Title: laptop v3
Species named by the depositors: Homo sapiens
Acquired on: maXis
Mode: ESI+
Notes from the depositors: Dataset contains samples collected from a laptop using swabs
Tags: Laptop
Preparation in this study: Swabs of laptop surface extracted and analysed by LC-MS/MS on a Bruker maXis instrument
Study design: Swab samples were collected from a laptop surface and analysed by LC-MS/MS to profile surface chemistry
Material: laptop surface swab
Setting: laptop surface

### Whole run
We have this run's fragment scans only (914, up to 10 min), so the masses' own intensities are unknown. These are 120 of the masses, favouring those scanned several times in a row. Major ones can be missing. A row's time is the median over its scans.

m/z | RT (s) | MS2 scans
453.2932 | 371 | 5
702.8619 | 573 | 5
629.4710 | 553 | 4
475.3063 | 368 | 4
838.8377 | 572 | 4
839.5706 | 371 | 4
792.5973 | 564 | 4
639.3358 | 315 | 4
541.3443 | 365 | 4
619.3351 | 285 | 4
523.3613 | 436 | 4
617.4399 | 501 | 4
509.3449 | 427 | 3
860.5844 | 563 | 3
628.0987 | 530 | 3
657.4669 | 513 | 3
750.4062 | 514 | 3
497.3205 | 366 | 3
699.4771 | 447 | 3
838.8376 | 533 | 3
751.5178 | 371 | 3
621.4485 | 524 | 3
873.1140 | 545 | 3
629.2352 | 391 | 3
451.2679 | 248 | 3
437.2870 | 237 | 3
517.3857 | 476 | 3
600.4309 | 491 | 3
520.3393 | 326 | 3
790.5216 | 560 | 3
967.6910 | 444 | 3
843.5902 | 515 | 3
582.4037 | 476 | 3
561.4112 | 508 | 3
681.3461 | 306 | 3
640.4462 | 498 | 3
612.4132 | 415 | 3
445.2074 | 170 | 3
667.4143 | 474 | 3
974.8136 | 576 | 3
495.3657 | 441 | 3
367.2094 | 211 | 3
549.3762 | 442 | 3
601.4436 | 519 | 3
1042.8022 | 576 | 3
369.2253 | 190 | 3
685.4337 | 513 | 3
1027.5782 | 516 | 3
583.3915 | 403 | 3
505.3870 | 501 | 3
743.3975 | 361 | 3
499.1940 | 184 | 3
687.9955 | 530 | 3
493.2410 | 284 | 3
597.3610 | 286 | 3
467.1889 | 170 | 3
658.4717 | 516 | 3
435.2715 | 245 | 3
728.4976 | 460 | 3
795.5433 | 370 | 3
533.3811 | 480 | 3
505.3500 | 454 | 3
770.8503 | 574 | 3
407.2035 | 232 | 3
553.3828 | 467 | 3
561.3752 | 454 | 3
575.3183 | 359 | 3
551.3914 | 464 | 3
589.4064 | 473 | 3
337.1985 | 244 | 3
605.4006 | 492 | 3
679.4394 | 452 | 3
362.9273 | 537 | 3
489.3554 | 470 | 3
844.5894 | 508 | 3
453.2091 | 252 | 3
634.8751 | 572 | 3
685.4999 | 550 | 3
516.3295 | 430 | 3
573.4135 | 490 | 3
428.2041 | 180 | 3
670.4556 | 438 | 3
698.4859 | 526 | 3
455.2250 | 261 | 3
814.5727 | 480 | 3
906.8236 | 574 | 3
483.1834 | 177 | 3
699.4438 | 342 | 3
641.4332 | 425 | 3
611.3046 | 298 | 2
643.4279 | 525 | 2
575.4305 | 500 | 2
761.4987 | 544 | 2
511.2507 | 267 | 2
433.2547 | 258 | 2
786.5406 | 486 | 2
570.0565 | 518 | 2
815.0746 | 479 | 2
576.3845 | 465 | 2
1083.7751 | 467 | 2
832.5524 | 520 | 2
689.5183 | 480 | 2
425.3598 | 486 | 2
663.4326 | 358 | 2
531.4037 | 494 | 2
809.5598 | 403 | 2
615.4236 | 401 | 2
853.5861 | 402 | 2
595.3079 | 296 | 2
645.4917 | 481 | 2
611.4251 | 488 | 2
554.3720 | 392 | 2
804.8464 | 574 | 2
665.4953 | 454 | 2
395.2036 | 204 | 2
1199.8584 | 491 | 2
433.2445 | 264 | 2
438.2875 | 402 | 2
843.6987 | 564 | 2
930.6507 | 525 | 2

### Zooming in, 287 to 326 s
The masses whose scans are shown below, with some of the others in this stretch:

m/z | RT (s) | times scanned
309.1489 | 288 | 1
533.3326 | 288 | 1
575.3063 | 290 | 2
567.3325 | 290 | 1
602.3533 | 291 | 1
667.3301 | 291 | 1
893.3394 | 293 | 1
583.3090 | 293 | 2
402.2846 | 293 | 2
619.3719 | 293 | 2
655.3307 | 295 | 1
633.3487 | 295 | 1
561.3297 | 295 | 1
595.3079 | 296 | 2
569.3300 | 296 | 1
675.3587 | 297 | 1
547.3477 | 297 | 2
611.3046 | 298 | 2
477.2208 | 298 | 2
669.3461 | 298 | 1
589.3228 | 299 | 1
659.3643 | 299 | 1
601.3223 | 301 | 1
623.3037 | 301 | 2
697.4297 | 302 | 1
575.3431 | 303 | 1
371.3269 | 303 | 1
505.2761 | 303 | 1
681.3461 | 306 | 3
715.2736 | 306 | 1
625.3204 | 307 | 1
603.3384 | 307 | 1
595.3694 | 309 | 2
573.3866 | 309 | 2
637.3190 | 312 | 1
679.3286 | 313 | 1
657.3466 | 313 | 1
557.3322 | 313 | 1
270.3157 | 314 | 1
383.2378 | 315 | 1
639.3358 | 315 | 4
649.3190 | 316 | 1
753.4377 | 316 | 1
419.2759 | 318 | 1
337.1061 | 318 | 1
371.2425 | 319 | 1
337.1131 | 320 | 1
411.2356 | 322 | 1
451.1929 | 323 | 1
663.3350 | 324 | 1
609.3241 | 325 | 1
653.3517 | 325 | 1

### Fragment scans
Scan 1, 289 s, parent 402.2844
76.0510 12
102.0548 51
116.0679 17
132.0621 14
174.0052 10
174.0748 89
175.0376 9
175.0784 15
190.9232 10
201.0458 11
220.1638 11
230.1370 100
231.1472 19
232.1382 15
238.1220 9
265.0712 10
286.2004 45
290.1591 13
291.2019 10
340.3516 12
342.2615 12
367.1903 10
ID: Ion formula probably C21H40NO6+. This scan alone may not settle the call.

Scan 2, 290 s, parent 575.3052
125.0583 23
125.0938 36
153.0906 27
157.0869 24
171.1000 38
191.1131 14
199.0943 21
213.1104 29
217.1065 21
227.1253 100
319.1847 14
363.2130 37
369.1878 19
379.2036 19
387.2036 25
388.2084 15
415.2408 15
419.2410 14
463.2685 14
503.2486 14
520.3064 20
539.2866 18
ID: Ion formula probably C28H47O12+. This scan alone may not settle the call.

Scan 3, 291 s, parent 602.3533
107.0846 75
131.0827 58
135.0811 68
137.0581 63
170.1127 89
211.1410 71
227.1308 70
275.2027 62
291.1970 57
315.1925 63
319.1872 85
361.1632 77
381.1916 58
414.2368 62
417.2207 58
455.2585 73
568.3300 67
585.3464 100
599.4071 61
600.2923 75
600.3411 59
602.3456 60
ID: Ion formula probably C30H52NO11+. This ion alone may not settle the call.

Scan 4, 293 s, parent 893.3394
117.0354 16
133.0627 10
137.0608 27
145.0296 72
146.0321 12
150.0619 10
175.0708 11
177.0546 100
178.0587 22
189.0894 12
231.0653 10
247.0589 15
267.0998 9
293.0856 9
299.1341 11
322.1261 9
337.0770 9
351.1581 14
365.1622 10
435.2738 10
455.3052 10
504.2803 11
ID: The ion is C50H53O15+. This scan alone may not settle the call.

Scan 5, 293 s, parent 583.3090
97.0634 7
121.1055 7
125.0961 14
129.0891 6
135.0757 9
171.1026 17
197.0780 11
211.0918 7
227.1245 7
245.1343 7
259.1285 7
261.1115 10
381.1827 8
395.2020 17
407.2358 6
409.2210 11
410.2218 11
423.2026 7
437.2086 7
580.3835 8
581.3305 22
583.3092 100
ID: Ion formula probably C28H48NaO11+. This ion alone may not settle the call.

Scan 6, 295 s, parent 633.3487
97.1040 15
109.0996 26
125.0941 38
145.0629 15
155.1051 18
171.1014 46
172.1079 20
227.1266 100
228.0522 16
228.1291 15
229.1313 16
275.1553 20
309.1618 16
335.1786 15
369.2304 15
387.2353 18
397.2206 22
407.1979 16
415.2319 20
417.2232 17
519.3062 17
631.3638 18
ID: No confident match or formula.

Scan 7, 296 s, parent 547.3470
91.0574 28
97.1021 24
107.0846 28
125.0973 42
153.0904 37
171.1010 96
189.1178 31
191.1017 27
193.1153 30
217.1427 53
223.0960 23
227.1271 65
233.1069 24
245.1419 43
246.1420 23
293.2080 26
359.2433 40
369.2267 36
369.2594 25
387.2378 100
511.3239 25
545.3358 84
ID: Mass differences fit 2 H2O to 511.3239. Fragments with one fitting formula: 97.1021 C7H13+.

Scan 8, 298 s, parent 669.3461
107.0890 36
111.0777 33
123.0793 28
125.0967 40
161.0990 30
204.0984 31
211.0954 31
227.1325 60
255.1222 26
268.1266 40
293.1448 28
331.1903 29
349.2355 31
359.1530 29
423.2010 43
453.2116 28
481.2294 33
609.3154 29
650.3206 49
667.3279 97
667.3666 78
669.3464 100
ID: Fragments with one fitting formula: 125.0967 C8H13O+.

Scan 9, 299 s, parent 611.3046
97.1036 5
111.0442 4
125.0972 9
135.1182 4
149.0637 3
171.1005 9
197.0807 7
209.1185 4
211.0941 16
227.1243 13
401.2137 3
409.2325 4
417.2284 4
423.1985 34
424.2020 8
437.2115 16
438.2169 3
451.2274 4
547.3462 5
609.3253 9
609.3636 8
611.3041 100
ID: Ion formula probably C29H48NaO12+.

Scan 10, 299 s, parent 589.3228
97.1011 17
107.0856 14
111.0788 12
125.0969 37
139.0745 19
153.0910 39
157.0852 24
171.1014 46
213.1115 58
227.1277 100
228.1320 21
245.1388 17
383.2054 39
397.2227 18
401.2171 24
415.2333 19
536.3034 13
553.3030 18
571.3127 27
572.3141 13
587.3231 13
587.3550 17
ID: Peaks explained: 227.1277 C12H19O4+, 213.1115 C11H17O4+. Ion formula probably C29H49O12+.

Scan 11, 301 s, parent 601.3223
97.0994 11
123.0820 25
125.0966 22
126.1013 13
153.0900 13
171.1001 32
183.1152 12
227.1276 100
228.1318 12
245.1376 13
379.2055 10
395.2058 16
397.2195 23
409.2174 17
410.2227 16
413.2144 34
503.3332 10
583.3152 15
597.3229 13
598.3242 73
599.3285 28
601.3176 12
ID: Fragments with one fitting formula: 125.0966 C8H13O+.

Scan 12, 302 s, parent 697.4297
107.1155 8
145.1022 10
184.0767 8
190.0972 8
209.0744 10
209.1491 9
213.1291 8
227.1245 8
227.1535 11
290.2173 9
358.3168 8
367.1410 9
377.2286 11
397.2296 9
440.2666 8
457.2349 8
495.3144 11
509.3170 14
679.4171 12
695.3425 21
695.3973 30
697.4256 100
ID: Mass differences fit H2O to 679.4171.

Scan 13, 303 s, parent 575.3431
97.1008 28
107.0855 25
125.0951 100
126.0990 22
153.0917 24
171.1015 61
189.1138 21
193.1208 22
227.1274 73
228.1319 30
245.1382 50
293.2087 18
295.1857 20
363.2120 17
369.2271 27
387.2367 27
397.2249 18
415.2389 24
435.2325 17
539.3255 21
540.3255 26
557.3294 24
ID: Assigned product ions: 227.1274 C12H19O4+, 125.0951 C8H13O+. Ion formula probably C29H51O11+.

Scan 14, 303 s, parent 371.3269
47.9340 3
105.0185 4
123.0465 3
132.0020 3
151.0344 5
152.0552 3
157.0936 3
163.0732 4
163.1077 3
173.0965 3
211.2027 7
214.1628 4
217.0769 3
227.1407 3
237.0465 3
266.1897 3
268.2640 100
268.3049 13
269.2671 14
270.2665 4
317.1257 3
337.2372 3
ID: Ion formula probably C21H43N2O3+.

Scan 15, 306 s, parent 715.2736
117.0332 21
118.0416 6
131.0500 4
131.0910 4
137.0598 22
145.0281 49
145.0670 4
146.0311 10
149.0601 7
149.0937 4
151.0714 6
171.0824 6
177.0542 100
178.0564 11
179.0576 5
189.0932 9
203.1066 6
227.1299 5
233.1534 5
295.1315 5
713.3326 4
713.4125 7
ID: C40H43O12+; most likely C40H42O12 as [M+H]+. No structure assigned.

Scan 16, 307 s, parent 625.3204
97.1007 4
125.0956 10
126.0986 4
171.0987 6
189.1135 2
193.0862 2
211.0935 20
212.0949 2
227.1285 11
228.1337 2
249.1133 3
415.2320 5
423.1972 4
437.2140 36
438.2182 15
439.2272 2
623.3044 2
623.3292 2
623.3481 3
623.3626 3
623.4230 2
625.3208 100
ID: Fragments: 227.1285 C12H19O4+, 211.0935 C9H16NaO4+, 125.0956 C8H13O+. Ion formula probably C30H50NaO12+.

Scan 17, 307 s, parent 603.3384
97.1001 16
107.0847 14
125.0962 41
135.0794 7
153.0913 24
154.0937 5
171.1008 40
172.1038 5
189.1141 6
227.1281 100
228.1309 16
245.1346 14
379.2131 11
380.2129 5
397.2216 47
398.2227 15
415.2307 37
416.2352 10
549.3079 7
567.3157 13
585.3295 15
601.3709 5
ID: Assigned ions: 397.2216 C21H33O7+, 227.1281 C12H19O4+, 125.0962 C8H13O+. Ion formula probably C30H51O12+.

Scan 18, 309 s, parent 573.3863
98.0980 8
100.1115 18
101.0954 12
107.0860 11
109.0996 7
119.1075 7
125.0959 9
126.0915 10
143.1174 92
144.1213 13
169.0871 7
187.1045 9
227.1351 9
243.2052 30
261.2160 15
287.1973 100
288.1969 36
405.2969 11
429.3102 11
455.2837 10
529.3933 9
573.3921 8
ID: The ion at 287.1973 would be the monomer if this is a proton-bound dimer. Fragments with one fitting formula: 119.1075 C6H15O2+, 107.0860 C8H11+, 100.1115 C6H14N+.

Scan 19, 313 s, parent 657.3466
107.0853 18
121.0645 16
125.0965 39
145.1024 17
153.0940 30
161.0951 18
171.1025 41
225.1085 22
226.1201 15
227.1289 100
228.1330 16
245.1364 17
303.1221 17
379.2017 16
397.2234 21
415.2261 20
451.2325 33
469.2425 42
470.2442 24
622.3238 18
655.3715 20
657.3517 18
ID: Fragments with one fitting formula: 125.0965 C8H13O+, 107.0853 C8H11+.

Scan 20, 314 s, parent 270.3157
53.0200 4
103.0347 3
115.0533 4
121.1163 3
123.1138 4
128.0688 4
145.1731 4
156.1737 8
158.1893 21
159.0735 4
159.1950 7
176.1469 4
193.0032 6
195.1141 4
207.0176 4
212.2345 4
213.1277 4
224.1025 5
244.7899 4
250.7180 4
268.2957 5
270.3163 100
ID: Fragment formulas: 158.1893 C10H24N+, 156.1737 C10H22N+. The ion is C18H40N+.

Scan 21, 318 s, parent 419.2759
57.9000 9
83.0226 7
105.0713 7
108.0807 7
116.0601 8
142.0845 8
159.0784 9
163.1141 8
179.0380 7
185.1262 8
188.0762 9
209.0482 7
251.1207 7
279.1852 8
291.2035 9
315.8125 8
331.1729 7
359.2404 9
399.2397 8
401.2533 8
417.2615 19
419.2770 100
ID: Ion formula probably C25H39O5+. This scan alone may not settle the call.

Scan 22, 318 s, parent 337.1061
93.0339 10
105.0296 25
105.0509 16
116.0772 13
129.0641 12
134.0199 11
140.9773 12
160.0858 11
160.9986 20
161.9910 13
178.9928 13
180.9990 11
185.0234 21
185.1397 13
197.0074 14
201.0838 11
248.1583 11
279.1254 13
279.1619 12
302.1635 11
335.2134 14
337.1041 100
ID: Ion formula probably C18H18NaO5+. This ion alone may not settle the call.

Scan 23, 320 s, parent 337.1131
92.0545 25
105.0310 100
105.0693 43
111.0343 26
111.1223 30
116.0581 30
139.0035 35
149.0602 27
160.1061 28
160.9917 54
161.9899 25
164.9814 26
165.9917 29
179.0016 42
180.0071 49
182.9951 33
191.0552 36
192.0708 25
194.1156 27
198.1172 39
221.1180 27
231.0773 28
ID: Mass differences fit C6H10O4 to 191.0552. Fragments with one fitting formula: 105.0693 C8H9+.

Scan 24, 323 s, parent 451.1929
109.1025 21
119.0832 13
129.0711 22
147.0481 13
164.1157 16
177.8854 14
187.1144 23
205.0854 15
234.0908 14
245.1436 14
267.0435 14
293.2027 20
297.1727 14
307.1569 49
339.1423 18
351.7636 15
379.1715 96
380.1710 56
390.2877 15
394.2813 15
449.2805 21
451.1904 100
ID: Unknown.

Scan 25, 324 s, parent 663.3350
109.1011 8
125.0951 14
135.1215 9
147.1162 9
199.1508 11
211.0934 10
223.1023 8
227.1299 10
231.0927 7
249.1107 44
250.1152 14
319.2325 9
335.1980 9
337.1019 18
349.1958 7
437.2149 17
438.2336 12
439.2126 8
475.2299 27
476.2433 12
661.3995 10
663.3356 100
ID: Fragments with one fitting formula: 147.1162 C11H15+, 109.1011 C8H13+.

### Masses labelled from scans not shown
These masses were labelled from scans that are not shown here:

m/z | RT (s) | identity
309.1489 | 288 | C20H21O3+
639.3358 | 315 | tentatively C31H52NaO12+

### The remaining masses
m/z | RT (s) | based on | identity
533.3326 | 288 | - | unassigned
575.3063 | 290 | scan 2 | tentatively C28H47O12+
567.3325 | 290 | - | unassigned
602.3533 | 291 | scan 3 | tentatively C30H52NO11+
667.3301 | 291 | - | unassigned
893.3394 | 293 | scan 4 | probably C50H53O15+
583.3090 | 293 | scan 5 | tentatively C28H48NaO11+
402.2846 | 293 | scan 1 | tentatively C21H40NO6+
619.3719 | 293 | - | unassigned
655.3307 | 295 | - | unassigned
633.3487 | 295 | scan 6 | unassigned
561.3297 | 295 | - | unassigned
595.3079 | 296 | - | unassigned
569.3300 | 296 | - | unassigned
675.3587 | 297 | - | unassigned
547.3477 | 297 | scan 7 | unassigned
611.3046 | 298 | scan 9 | tentatively C29H48NaO12+
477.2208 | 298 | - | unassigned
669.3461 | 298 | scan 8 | unassigned
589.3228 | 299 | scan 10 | tentatively C29H49O12+
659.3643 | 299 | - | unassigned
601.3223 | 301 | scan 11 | unassigned
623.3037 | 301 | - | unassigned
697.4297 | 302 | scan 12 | unassigned
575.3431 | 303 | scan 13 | tentatively C29H51O11+
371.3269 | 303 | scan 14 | tentatively C21H43N2O3+
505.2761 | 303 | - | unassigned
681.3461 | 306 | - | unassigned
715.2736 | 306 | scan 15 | probably C40H42O12 [M+H]+
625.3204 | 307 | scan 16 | tentatively C30H50NaO12+
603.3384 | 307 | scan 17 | tentatively C30H51O12+
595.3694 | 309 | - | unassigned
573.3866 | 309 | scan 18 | unassigned
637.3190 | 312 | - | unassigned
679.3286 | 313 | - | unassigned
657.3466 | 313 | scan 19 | unassigned
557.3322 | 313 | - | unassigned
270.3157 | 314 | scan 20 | probably C18H40N+
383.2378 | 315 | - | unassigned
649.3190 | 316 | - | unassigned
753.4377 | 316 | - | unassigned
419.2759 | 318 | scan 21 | tentatively C25H39O5+
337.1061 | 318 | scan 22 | tentatively C18H18NaO5+
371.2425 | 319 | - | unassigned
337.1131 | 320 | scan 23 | unassigned
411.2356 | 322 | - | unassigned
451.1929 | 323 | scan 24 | unassigned
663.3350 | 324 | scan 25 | unassigned
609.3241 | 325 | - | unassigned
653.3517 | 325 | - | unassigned